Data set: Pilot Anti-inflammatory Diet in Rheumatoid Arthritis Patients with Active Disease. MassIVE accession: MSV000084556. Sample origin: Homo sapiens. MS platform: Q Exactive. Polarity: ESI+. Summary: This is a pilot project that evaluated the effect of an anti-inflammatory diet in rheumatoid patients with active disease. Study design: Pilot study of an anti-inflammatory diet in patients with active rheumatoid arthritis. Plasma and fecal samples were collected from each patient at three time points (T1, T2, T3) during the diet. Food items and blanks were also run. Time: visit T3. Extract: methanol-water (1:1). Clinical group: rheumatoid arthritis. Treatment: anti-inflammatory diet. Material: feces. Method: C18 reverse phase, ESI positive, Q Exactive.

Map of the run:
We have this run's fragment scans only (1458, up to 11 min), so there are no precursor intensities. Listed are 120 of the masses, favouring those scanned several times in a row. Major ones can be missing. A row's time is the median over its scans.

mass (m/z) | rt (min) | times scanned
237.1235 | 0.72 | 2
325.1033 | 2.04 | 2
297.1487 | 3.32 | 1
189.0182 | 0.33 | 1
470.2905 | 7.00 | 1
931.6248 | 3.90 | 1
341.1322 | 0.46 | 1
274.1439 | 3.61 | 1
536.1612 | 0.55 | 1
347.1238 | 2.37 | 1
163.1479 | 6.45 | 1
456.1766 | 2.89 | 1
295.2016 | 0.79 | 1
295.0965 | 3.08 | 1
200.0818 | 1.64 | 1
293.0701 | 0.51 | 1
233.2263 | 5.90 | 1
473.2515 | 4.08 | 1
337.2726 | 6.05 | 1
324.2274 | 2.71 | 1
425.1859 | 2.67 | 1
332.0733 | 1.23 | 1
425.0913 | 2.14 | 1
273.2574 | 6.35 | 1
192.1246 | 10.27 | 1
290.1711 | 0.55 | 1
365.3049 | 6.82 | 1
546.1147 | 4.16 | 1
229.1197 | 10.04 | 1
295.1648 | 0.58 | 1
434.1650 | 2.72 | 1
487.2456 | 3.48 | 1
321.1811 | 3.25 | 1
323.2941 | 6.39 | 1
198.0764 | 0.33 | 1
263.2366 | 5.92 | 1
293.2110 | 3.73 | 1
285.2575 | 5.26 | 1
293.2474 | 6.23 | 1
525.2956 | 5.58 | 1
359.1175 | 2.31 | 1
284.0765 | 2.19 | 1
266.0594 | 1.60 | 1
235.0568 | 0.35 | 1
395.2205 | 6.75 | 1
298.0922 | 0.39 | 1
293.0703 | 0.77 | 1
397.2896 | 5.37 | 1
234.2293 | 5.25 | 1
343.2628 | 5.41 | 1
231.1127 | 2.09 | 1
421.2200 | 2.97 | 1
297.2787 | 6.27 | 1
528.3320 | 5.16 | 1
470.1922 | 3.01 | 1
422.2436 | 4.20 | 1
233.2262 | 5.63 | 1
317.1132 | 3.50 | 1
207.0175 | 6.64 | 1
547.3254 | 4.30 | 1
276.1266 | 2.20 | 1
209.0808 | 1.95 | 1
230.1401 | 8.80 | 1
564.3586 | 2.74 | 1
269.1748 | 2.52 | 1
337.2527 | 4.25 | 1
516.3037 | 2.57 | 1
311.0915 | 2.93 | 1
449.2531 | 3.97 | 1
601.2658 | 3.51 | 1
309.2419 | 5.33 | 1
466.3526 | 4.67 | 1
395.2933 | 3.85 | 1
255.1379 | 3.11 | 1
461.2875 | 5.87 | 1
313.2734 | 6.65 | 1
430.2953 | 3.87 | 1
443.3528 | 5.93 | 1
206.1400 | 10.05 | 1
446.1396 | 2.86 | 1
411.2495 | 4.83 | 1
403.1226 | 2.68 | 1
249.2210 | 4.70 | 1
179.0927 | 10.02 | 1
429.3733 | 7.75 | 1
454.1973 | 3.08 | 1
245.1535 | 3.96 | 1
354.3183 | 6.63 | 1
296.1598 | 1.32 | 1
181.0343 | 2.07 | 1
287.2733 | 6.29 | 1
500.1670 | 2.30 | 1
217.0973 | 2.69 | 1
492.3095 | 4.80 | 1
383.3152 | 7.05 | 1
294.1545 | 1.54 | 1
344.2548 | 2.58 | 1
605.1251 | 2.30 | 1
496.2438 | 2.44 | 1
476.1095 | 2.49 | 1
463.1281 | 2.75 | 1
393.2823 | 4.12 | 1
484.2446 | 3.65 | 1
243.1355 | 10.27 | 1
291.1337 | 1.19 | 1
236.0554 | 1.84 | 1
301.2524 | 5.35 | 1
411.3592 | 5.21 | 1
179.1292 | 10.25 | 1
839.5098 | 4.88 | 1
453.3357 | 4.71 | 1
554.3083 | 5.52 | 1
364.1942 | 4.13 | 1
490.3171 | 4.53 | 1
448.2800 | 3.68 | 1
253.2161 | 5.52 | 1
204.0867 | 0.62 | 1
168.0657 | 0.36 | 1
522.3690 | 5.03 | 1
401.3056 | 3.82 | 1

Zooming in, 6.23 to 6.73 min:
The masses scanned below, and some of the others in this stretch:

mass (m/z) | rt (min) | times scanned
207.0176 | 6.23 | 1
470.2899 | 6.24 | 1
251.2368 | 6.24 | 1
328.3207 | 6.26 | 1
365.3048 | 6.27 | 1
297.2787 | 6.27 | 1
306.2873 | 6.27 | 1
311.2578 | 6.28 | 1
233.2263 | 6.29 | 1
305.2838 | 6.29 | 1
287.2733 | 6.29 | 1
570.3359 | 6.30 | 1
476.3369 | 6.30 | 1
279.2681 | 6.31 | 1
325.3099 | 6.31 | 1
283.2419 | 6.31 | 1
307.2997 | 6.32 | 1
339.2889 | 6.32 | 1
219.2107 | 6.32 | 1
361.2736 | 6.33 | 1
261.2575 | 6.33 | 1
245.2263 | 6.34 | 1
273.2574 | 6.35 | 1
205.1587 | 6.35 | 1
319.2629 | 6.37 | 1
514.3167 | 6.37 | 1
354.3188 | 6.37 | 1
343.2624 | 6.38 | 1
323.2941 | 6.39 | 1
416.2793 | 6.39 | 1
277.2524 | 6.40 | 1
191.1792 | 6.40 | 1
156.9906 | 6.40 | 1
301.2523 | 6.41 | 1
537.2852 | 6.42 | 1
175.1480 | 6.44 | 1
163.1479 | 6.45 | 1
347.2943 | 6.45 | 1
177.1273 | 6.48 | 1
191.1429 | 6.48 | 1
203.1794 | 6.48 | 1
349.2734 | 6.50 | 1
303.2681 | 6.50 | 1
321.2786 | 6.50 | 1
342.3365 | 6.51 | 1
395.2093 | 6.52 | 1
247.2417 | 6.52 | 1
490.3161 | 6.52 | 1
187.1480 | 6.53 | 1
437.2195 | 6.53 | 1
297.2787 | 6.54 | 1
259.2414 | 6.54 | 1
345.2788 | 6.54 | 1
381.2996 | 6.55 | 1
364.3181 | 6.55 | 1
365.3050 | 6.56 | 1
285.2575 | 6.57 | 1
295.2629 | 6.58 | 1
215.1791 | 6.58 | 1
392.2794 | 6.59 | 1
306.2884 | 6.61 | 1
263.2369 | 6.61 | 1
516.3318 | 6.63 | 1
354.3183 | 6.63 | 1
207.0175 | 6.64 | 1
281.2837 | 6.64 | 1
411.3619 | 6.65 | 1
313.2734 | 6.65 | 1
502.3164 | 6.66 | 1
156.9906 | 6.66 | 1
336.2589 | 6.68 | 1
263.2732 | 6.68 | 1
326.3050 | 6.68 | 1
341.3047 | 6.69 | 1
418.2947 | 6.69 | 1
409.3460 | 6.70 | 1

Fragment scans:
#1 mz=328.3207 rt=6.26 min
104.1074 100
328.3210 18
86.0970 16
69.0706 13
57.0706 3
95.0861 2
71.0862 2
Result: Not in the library, but it fragments like Pentadecanoyl Ethanolamide (CCCCCCCCCCCCCCC(=O)NCCO) offset by +42.0470 = +C3H6. So [M+H]+ of C20H41NO2. Suggests C3H6 more (longer chain). Treat the relationship as a lead only.
Peak formulas, by exact mass: 57.0706: C4H9+; 69.0706: C5H9+; 71.0862: C5H11+; 95.0861: C7H11+; 104.1074: C5H14NO+; 328.3210: C20H42NO2+ (precursor)

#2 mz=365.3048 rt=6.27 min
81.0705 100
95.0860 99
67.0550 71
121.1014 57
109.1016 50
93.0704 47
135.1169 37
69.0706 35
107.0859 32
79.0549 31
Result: The ion is C23H41O3+. Confidence 1.00.
Peak formulas, by exact mass: 67.0550: C5H7+; 69.0706: C5H9+; 79.0549: C6H7+; 81.0705: C6H9+; 93.0704: C7H9+; 95.0860: C7H11+; 107.0859: C8H11+; 109.1016: C8H13+; 121.1014: C9H13+; 135.1169: C10H15+

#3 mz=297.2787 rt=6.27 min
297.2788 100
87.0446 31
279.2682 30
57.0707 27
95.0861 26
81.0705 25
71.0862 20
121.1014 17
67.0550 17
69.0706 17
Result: The ion is C19H37O2+. Confidence 1.00.
Peak formulas, by exact mass: 57.0707: C4H9+; 67.0550: C5H7+; 69.0706: C5H9+; 71.0862: C5H11+; 81.0705: C6H9+; 87.0446: C4H7O2+; 95.0861: C7H11+; 121.1014: C9H13+; 279.2682: C19H35O+ (loss of H2O); 297.2788: C19H37O2+ (precursor)

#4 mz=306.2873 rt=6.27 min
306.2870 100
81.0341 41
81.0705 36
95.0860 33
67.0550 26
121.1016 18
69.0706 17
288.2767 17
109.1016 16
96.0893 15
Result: The ion is C21H37O+. What was isolated is the M+1 isotope of that ion. Confidence 0.91.

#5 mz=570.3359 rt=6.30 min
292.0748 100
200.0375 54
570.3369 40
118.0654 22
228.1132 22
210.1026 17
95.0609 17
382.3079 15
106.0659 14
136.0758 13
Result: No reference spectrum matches. No formula scored well. Fragments with one fitting formula: 136.0758 C8H10NO+, 118.0654 C8H8N+, 106.0659 C7H8N+, 95.0609 C5H7N2+.

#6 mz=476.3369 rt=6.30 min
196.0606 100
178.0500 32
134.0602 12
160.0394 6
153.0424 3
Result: Precursor ion composition C28H46NO5+; no structure assigned.
Peak formulas, by exact mass: 134.0602: C8H8NO+; 160.0394: C9H6NO2+; 178.0500: C9H8NO3+; 196.0606: C9H10NO4+

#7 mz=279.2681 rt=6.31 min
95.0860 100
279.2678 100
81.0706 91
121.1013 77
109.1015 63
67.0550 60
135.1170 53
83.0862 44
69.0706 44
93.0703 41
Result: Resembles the [M+H-H2O]+ spectrum of FA 16:1 (m/z 237.2213); the precursor differs by +C3H6. That gives C19H35O+. Probably C3H6 more (longer chain); the site is not known.
Peak formulas, by exact mass: 67.0550: C5H7+; 69.0706: C5H9+; 81.0706: C6H9+; 83.0862: C6H11+; 93.0703: C7H9+; 95.0860: C7H11+; 109.1015: C8H13+; 121.1013: C9H13+; 135.1170: C10H15+; 279.2678: C19H35O+ (precursor)

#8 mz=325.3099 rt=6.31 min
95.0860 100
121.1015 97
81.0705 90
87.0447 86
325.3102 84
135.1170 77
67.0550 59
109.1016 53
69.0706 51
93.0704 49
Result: A weak lead: FA 21:1, C21H40O2, [M+H]+. Confidence 0.68.
Peak formulas, by exact mass: 67.0550: C5H7+; 69.0706: C5H9+; 81.0705: C6H9+; 87.0447: C4H7O2+; 93.0704: C7H9+; 95.0860: C7H11+; 109.1016: C8H13+; 121.1015: C9H13+; 135.1170: C10H15+; 325.3102: C21H41O2+ (precursor)

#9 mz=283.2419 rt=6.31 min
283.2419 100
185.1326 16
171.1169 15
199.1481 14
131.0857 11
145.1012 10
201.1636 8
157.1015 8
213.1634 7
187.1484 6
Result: The ion is C21H31+. Confidence 0.99.
Peak formulas, by exact mass: 131.0857: C10H11+; 145.1012: C11H13+; 157.1015: C12H13+; 171.1169: C13H15+; 185.1326: C14H17+ (loss of C7H14); 187.1484: C14H19+ (loss of C7H12); 199.1481: C15H19+ (loss of C6H12); 201.1636: C15H21+ (loss of C6H10); 213.1634: C16H21+ (loss of C5H10); 283.2419: C21H31+ (precursor)

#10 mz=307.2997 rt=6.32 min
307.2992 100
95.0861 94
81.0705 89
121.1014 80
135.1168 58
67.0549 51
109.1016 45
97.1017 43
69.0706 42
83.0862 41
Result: Comes out with scan 8, and together they fit one molecule, C21H40O2, as [M+H]+ there and [M+H-H2O]+ here. That would make the ion C21H39O+.
Peak formulas, by exact mass: 67.0549: C5H7+; 69.0706: C5H9+; 81.0705: C6H9+; 83.0862: C6H11+; 95.0861: C7H11+; 97.1017: C7H13+; 109.1016: C8H13+; 121.1014: C9H13+; 135.1168: C10H15+; 307.2992: C21H39O+ (precursor)

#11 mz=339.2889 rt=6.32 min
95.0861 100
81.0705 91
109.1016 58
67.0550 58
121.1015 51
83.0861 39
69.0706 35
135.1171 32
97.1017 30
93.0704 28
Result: The ion is C21H39O3+. Confidence 1.00. Likely class: Fatty Acyls.
Peak formulas, by exact mass: 67.0550: C5H7+; 69.0706: C5H9+; 81.0705: C6H9+; 83.0861: C6H11+; 93.0704: C7H9+; 95.0861: C7H11+; 97.1017: C7H13+; 109.1016: C8H13+; 121.1015: C9H13+; 135.1171: C10H15+

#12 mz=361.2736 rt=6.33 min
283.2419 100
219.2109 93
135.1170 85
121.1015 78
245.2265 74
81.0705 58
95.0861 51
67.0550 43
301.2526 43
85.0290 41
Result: The ion is C23H37O3+. Confidence 1.00.
Peak formulas, by exact mass: 67.0550: C5H7+; 81.0705: C6H9+; 85.0290: C4H5O2+; 95.0861: C7H11+; 121.1015: C9H13+; 135.1170: C10H15+; 219.2109: C16H27+; 245.2265: C18H29+; 283.2419: C21H31+ (loss of C2H6O3); 301.2526: C21H33O+ (loss of C2H4O2)

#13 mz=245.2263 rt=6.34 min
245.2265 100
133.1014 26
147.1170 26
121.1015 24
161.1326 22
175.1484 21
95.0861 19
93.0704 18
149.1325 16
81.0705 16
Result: The ion is C18H29+. Confidence 1.00.
Peak formulas, by exact mass: 81.0705: C6H9+; 93.0704: C7H9+; 95.0861: C7H11+; 121.1015: C9H13+; 133.1014: C10H13+; 147.1170: C11H15+ (loss of C7H14); 149.1325: C11H17+ (loss of C7H12); 161.1326: C12H17+ (loss of C6H12); 175.1484: C13H19+ (loss of C5H10); 245.2265: C18H29+ (precursor)

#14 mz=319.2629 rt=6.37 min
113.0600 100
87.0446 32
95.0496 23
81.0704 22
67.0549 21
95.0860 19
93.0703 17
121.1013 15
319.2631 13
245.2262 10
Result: The ion is C21H35O2+. Confidence 1.00.
Peak formulas, by exact mass: 67.0549: C5H7+; 81.0704: C6H9+; 87.0446: C4H7O2+; 93.0703: C7H9+; 95.0496: C6H7O+; 95.0860: C7H11+; 113.0600: C6H9O2+; 121.1013: C9H13+; 245.2262: C18H29+ (loss of C3H6O2); 319.2631: C21H35O2+ (precursor)

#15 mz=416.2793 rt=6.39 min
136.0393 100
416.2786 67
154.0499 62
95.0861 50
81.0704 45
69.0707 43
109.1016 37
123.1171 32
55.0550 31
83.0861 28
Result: Likely formula C25H37NO4 ([M+H]+, ion C25H38NO4+). Confidence 0.88. Likely class: Benzene and substituted derivatives.
Peak formulas, by exact mass: 55.0550: C4H7+; 69.0707: C5H9+; 81.0704: C6H9+; 83.0861: C6H11+; 95.0861: C7H11+; 109.1016: C8H13+; 123.1171: C9H15+; 136.0393: C7H6NO2+; 154.0499: C7H8NO3+; 416.2786: C25H38NO4+ (precursor)

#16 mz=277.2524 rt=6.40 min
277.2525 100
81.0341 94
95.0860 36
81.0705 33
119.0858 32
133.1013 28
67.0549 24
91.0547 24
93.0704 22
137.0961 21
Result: The ion is C19H33O+. Confidence 0.99.
Peak formulas, by exact mass: 67.0549: C5H7+; 81.0341: C5H5O+; 81.0705: C6H9+; 91.0547: C7H7+; 93.0704: C7H9+; 95.0860: C7H11+; 119.0858: C9H11+; 133.1013: C10H13+; 137.0961: C9H13O+; 277.2525: C19H33O+ (precursor)

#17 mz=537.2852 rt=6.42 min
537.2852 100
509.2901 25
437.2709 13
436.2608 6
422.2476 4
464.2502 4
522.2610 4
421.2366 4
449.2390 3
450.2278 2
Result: Likely formula C33H36N4O3 ([M+H]+, ion C33H37N4O3+). Confidence 0.71. Likely class: Tetrapyrroles and derivatives.
Peak formulas, by exact mass: 421.2366: C25H31N3O3+•; 422.2476: C30H32NO+; 437.2709: C29H33N4+; 509.2901: C32H37N4O2+ (loss of CO); 537.2852: C33H37N4O3+ (precursor)
Candidates for C33H36N4O3 [M+H]+, with the chance of each: C=Cc1c(C)c2[nH]c1=CC1=NC(=Cc3[nH]c4c(c3C)C(=O)OC(=O)C4C3N=C(C=2)C(C)C3CCC)C(CC)=C1C 0.14; C=Cc1c(C)c2cc3nc(c(C)c4nc(cc5[nH]c(cc1[nH]2)c(C)c5CC)C(C)=C4)C(CCC(=O)OC=O)C3C 0.10; C=Cc1c2[nH]c(c1C)C=C1NC(=C3CC(=O)OC(=O)c4c3[nH]c(c4C)C=c3[nH]c(c(C)c3CC)=C2)C(CC)C1C 0.04; something else 0.72

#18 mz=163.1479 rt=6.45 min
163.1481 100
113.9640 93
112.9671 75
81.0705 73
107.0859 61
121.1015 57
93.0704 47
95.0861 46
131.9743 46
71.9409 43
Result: The ion is C12H19+.

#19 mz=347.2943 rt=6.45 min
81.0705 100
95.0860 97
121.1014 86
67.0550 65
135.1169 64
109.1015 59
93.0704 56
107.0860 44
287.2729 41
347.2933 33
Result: Likely the lipid FA 23:4 (C23H38O2, [M+H]+). Confidence 0.70.
Peak formulas, by exact mass: 67.0550: C5H7+; 81.0705: C6H9+; 93.0704: C7H9+; 95.0860: C7H11+; 107.0860: C8H11+; 109.1015: C8H13+; 121.1014: C9H13+; 135.1169: C10H15+; 287.2729: C21H35+ (loss of C2H4O2); 347.2933: C23H39O2+ (precursor)

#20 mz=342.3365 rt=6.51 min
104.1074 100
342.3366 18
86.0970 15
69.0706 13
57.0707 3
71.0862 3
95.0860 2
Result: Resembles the [M+H]+ spectrum of Palmitoylethanolamide (CCCCCCCCCCCCCCCC(=O)NCCO, m/z 300.2897); the precursor differs by +C3H6. Ion C21H44NO2+, neutral C21H43NO2. Suggests C3H6 more (longer chain). The link is tentative.
Peak formulas, by exact mass: 57.0707: C4H9+; 69.0706: C5H9+; 71.0862: C5H11+; 86.0970: C5H12N+; 95.0860: C7H11+; 104.1074: C5H14NO+; 342.3366: C21H44NO2+ (precursor)

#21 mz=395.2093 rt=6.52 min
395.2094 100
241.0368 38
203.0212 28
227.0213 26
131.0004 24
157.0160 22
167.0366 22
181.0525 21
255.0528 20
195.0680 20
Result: Reads as metal adduct ion. Confidence 0.73.

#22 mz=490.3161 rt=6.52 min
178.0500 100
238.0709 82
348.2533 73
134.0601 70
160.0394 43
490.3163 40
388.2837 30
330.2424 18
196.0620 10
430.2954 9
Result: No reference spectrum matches. Candidate ion formulas, none certain: C28H44NO6+, score 0.86. Under C28H44NO6+: fragment formulas: 430.2954 C26H40NO4+, 348.2533 C21H34NO3+, 330.2424 C21H32NO2+, 238.0709 C11H12NO5+, 178.0500 C9H8NO3+, 160.0394 C9H6NO2+, 134.0601 C8H8NO+.

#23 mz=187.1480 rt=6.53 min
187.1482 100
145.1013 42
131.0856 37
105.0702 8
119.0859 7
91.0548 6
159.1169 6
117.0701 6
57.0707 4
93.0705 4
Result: The ion is C14H19+. Confidence 0.99.
Peak formulas, by exact mass: 57.0707: C4H9+; 91.0548: C7H7+ (loss of C7H12); 93.0705: C7H9+ (loss of C7H10); 105.0702: C8H9+ (loss of C6H10); 117.0701: C9H9+ (loss of C5H10); 119.0859: C9H11+ (loss of C5H8); 131.0856: C10H11+ (loss of C4H8); 145.1013: C11H13+ (loss of C3H6); 159.1169: C12H15+ (loss of C2H4); 187.1482: C14H19+ (precursor)

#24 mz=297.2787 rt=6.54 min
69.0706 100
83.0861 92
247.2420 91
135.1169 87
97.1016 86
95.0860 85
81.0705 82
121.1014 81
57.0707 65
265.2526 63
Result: A weak lead: FA 18:1 methyl ester, C19H36O2, [M+H]+. Confidence 0.65.
Peak formulas, by exact mass: 57.0707: C4H9+; 69.0706: C5H9+; 81.0705: C6H9+; 83.0861: C6H11+; 95.0860: C7H11+; 97.1016: C7H13+; 121.1014: C9H13+; 135.1169: C10H15+; 247.2420: C18H31+; 265.2526: C18H33O+ (loss of CH4O)

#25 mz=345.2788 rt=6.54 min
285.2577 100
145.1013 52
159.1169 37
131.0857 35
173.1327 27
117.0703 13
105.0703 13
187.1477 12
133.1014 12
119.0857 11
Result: The ion is C23H37O2+. Confidence 0.99.
Peak formulas, by exact mass: 105.0703: C8H9+; 117.0703: C9H9+; 119.0857: C9H11+; 131.0857: C10H11+; 133.1014: C10H13+; 145.1013: C11H13+; 159.1169: C12H15+; 173.1327: C13H17+; 187.1477: C14H19+; 285.2577: C21H33+ (loss of C2H4O2)

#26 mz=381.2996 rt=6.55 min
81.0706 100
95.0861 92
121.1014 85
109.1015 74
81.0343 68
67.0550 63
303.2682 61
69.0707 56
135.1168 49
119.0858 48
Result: The ion is C23H41O4+. Confidence 0.99.
Peak formulas, by exact mass: 67.0550: C5H7+; 69.0707: C5H9+; 81.0343: C5H5O+; 81.0706: C6H9+; 95.0861: C7H11+; 109.1015: C8H13+; 119.0858: C9H11+; 121.1014: C9H13+; 135.1168: C10H15+; 303.2682: C21H35O+ (loss of C2H6O3)

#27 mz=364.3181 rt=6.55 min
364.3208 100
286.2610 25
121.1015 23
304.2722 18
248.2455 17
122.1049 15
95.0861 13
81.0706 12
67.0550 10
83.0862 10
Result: Comes out with scan 20, and together they fit one molecule, C21H43NO2, as [M+H]+ there and [M+Na]+ here. So this ion is probably C21H43NNaO2+.

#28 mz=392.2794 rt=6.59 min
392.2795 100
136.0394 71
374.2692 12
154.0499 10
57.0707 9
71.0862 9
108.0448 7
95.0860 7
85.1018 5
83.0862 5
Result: The ion is C23H38NO4+. Confidence 1.00. Likely class: Benzene and substituted derivatives.
Peak formulas, by exact mass: 57.0707: C4H9+; 71.0862: C5H11+; 83.0862: C6H11+; 85.1018: C6H13+; 95.0860: C7H11+; 108.0448: C6H6NO+; 136.0394: C7H6NO2+; 154.0499: C7H8NO3+; 374.2692: C23H36NO3+ (loss of H2O); 392.2795: C23H38NO4+ (precursor)

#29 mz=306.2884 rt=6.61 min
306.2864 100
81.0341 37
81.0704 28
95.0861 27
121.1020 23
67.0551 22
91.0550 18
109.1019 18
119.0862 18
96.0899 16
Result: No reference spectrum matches. No formula scored well. Fragments with one fitting formula: 95.0861 C7H11+, 91.0550 C7H7+, 81.0704 C6H9+, 81.0341 C5H5O+. Possible markers: 91.0550 (benzyl or tropylium).

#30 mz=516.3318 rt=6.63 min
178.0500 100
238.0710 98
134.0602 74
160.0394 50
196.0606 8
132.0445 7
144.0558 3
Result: The ion is best explained as C30H46NO6+.
Peak formulas, by exact mass: 132.0445: C8H6NO+; 134.0602: C8H8NO+; 160.0394: C9H6NO2+; 178.0500: C9H8NO3+; 196.0606: C9H10NO4+; 238.0710: C11H12NO5+

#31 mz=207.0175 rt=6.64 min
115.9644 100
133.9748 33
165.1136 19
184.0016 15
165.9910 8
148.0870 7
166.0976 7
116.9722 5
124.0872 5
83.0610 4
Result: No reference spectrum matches. No formula scored well.

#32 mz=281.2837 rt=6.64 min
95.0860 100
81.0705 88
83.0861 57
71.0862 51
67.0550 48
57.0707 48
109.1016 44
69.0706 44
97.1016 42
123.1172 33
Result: The ion is C19H37O+. Confidence 1.00.
Peak formulas, by exact mass: 57.0707: C4H9+; 67.0550: C5H7+; 69.0706: C5H9+; 71.0862: C5H11+; 81.0705: C6H9+; 83.0861: C6H11+; 95.0860: C7H11+; 97.1016: C7H13+; 109.1016: C8H13+; 123.1172: C9H15+

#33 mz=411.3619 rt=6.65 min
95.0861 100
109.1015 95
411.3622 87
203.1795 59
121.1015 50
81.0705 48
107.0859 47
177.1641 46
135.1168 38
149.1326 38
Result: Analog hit: 24(S)-hydroxycholesterol | CC(C)C(O)CCC(C)C1CCC2C3CC=C4CC(O)CCC4(C)C3CCC12C | [M+H-H2O]+ | delta +26.0157 | +C2H2. Ion formula C29H47O+. Reads as C2H2 more (two carbons and a double bond).
Peak formulas, by exact mass: 81.0705: C6H9+; 95.0861: C7H11+; 107.0859: C8H11+; 109.1015: C8H13+; 121.1015: C9H13+; 135.1168: C10H15+; 149.1326: C11H17+; 177.1641: C13H21+; 203.1795: C15H23+; 411.3622: C29H47O+ (precursor)

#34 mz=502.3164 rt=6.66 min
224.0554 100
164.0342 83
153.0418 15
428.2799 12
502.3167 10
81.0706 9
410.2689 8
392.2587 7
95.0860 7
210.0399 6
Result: Tentative composition C29H44NO6+. Confidence 0.55.
Peak formulas, by exact mass: 81.0706: C6H9+; 95.0860: C7H11+; 153.0418: C7H7NO3+•; 164.0342: C8H6NO3+; 210.0399: C9H8NO5+; 224.0554: C10H10NO5+; 392.2587: C26H34NO2+; 410.2689: C26H36NO3+ (loss of C3H8O3); 428.2799: C26H38NO4+ (loss of C3H6O2); 502.3167: C29H44NO6+ (precursor)

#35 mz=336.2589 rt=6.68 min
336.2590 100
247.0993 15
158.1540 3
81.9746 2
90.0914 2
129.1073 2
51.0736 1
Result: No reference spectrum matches. No formula scored well. Fragments with one fitting formula: 90.0914 C4H12NO+.

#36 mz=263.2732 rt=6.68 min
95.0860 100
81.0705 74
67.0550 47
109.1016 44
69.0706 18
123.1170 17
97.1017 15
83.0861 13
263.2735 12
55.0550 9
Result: The ion is C19H35+. Confidence 0.99.
Peak formulas, by exact mass: 55.0550: C4H7+; 67.0550: C5H7+; 69.0706: C5H9+; 81.0705: C6H9+; 83.0861: C6H11+; 95.0860: C7H11+; 97.1017: C7H13+; 109.1016: C8H13+; 123.1170: C9H15+; 263.2735: C19H35+ (precursor)

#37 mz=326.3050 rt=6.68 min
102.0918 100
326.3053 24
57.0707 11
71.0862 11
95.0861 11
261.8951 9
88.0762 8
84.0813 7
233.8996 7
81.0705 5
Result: The ion is C20H40NO2+. Confidence 1.00.
Peak formulas, by exact mass: 57.0707: C4H9+; 71.0862: C5H11+; 81.0705: C6H9+; 84.0813: C5H10N+; 88.0762: C4H10NO+; 95.0861: C7H11+; 102.0918: C5H12NO+; 326.3053: C20H40NO2+ (precursor)

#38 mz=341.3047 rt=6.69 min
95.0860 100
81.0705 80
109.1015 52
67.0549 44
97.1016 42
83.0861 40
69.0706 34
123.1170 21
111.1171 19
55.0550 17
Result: The ion is C21H41O3+. Confidence 1.00.
Peak formulas, by exact mass: 55.0550: C4H7+; 67.0549: C5H7+; 69.0706: C5H9+; 81.0705: C6H9+; 83.0861: C6H11+; 95.0860: C7H11+; 97.1016: C7H13+; 109.1015: C8H13+; 111.1171: C8H15+; 123.1170: C9H15+
Candidates for C21H40O3 [M+H]+, with the chance of each: (2-heptadec-8-enyl-1,3-dioxolan-4-yl)methanol, CCCCCCCCC=CCCCCCCCC1OCC(CO)O1 0.14; something else 0.86

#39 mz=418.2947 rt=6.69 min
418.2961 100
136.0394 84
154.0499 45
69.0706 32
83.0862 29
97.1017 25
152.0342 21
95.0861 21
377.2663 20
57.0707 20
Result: The ion is C25H40NO4+. Confidence 1.00. Likely class: Benzene and substituted derivatives.
Peak formulas, by exact mass: 57.0707: C4H9+; 69.0706: C5H9+; 83.0862: C6H11+; 95.0861: C7H11+; 97.1017: C7H13+; 136.0394: C7H6NO2+; 152.0342: C7H6NO3+; 154.0499: C7H8NO3+; 418.2961: C25H40NO4+ (precursor)

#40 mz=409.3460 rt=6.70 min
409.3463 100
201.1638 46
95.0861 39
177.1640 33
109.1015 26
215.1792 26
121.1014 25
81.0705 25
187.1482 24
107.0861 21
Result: The ion is C29H45O+. Confidence 1.00.
Peak formulas, by exact mass: 81.0705: C6H9+; 95.0861: C7H11+; 107.0861: C8H11+; 109.1015: C8H13+; 121.1014: C9H13+; 177.1640: C13H21+; 187.1482: C14H19+; 201.1638: C15H21+; 215.1792: C16H23+; 409.3463: C29H45O+ (precursor)

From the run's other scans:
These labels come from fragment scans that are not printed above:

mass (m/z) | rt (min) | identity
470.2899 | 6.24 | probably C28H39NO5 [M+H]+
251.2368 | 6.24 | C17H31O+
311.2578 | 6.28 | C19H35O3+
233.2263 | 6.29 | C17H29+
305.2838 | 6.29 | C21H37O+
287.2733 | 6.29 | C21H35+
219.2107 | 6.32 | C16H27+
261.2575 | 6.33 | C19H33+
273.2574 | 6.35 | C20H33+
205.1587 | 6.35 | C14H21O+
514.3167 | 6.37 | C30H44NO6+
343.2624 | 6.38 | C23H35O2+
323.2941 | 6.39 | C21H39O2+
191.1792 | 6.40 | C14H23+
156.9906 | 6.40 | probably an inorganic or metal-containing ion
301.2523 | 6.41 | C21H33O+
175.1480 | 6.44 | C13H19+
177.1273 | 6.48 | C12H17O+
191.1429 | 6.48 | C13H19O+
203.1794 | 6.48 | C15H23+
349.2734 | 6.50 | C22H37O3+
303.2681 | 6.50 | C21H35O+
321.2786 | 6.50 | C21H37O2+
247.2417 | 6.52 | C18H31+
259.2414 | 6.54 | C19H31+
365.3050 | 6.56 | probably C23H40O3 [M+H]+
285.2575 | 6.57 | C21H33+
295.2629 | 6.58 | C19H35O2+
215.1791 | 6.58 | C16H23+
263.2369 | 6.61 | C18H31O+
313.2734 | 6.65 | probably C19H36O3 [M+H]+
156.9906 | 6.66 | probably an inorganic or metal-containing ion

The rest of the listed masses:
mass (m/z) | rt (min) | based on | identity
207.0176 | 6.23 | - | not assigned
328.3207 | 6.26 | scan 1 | probably C20H41NO2 [M+H]+
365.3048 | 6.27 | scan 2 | C23H41O3+
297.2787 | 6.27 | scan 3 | C19H37O2+
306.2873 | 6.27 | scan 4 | perhaps an isotope peak of C21H37O+
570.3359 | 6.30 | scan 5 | not assigned
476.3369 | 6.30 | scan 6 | C28H46NO5+
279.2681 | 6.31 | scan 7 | C19H35O+
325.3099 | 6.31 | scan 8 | tentatively FA 21:1, C21H40O2 [M+H]+
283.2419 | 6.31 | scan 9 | C21H31+
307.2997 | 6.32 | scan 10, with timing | probably [M+H-H2O]+ of the molecule that gives 325.3099 (tentatively FA 21:1)
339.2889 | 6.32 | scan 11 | C21H39O3+
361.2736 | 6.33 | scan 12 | C23H37O3+
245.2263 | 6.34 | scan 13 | C18H29+
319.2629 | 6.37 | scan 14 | C21H35O2+
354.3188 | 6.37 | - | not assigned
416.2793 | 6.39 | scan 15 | probably C25H37NO4 [M+H]+
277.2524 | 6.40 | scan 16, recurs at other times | C19H33O+ (perhaps background, or a peak's tail)
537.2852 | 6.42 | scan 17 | probably C33H36N4O3 [M+H]+
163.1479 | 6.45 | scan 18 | probably C12H19+
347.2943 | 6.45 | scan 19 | likely FA 23:4, C23H38O2 [M+H]+
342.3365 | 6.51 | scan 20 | probably C21H43NO2 [M+H]+
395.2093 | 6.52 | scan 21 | probably a metal adduct ion
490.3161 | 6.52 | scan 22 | not assigned
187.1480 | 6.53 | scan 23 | C14H19+
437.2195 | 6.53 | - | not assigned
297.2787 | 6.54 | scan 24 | tentatively FA 18:1 methyl ester, C19H36O2 [M+H]+
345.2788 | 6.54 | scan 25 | C23H37O2+
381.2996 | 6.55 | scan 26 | C23H41O4+
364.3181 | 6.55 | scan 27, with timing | probably [M+Na]+ of the molecule that gives 342.3365 (C21H43NO2)
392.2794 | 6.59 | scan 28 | C23H38NO4+
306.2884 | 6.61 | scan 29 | not assigned
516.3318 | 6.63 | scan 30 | C30H46NO6+
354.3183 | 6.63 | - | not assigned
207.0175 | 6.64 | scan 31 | not assigned
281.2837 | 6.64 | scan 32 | C19H37O+
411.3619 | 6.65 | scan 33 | C29H47O+
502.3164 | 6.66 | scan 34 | tentatively C29H44NO6+
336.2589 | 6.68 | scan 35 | not assigned
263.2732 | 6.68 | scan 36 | C19H35+
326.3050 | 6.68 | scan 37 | C20H40NO2+
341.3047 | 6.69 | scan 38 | C21H41O3+
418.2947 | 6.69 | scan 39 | C25H40NO4+
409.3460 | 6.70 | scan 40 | C29H45O+

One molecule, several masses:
- At 6.31 min, 2 masses probably come from one molecule, tentatively FA 21:1 (C21H40O2): 325.3099 [M+H]+ and 307.2997 [M+H-H2O]+.
- At 6.51 min, 2 masses probably come from one molecule, C21H43NO2: 342.3365 [M+H]+ and 364.3181 [M+Na]+.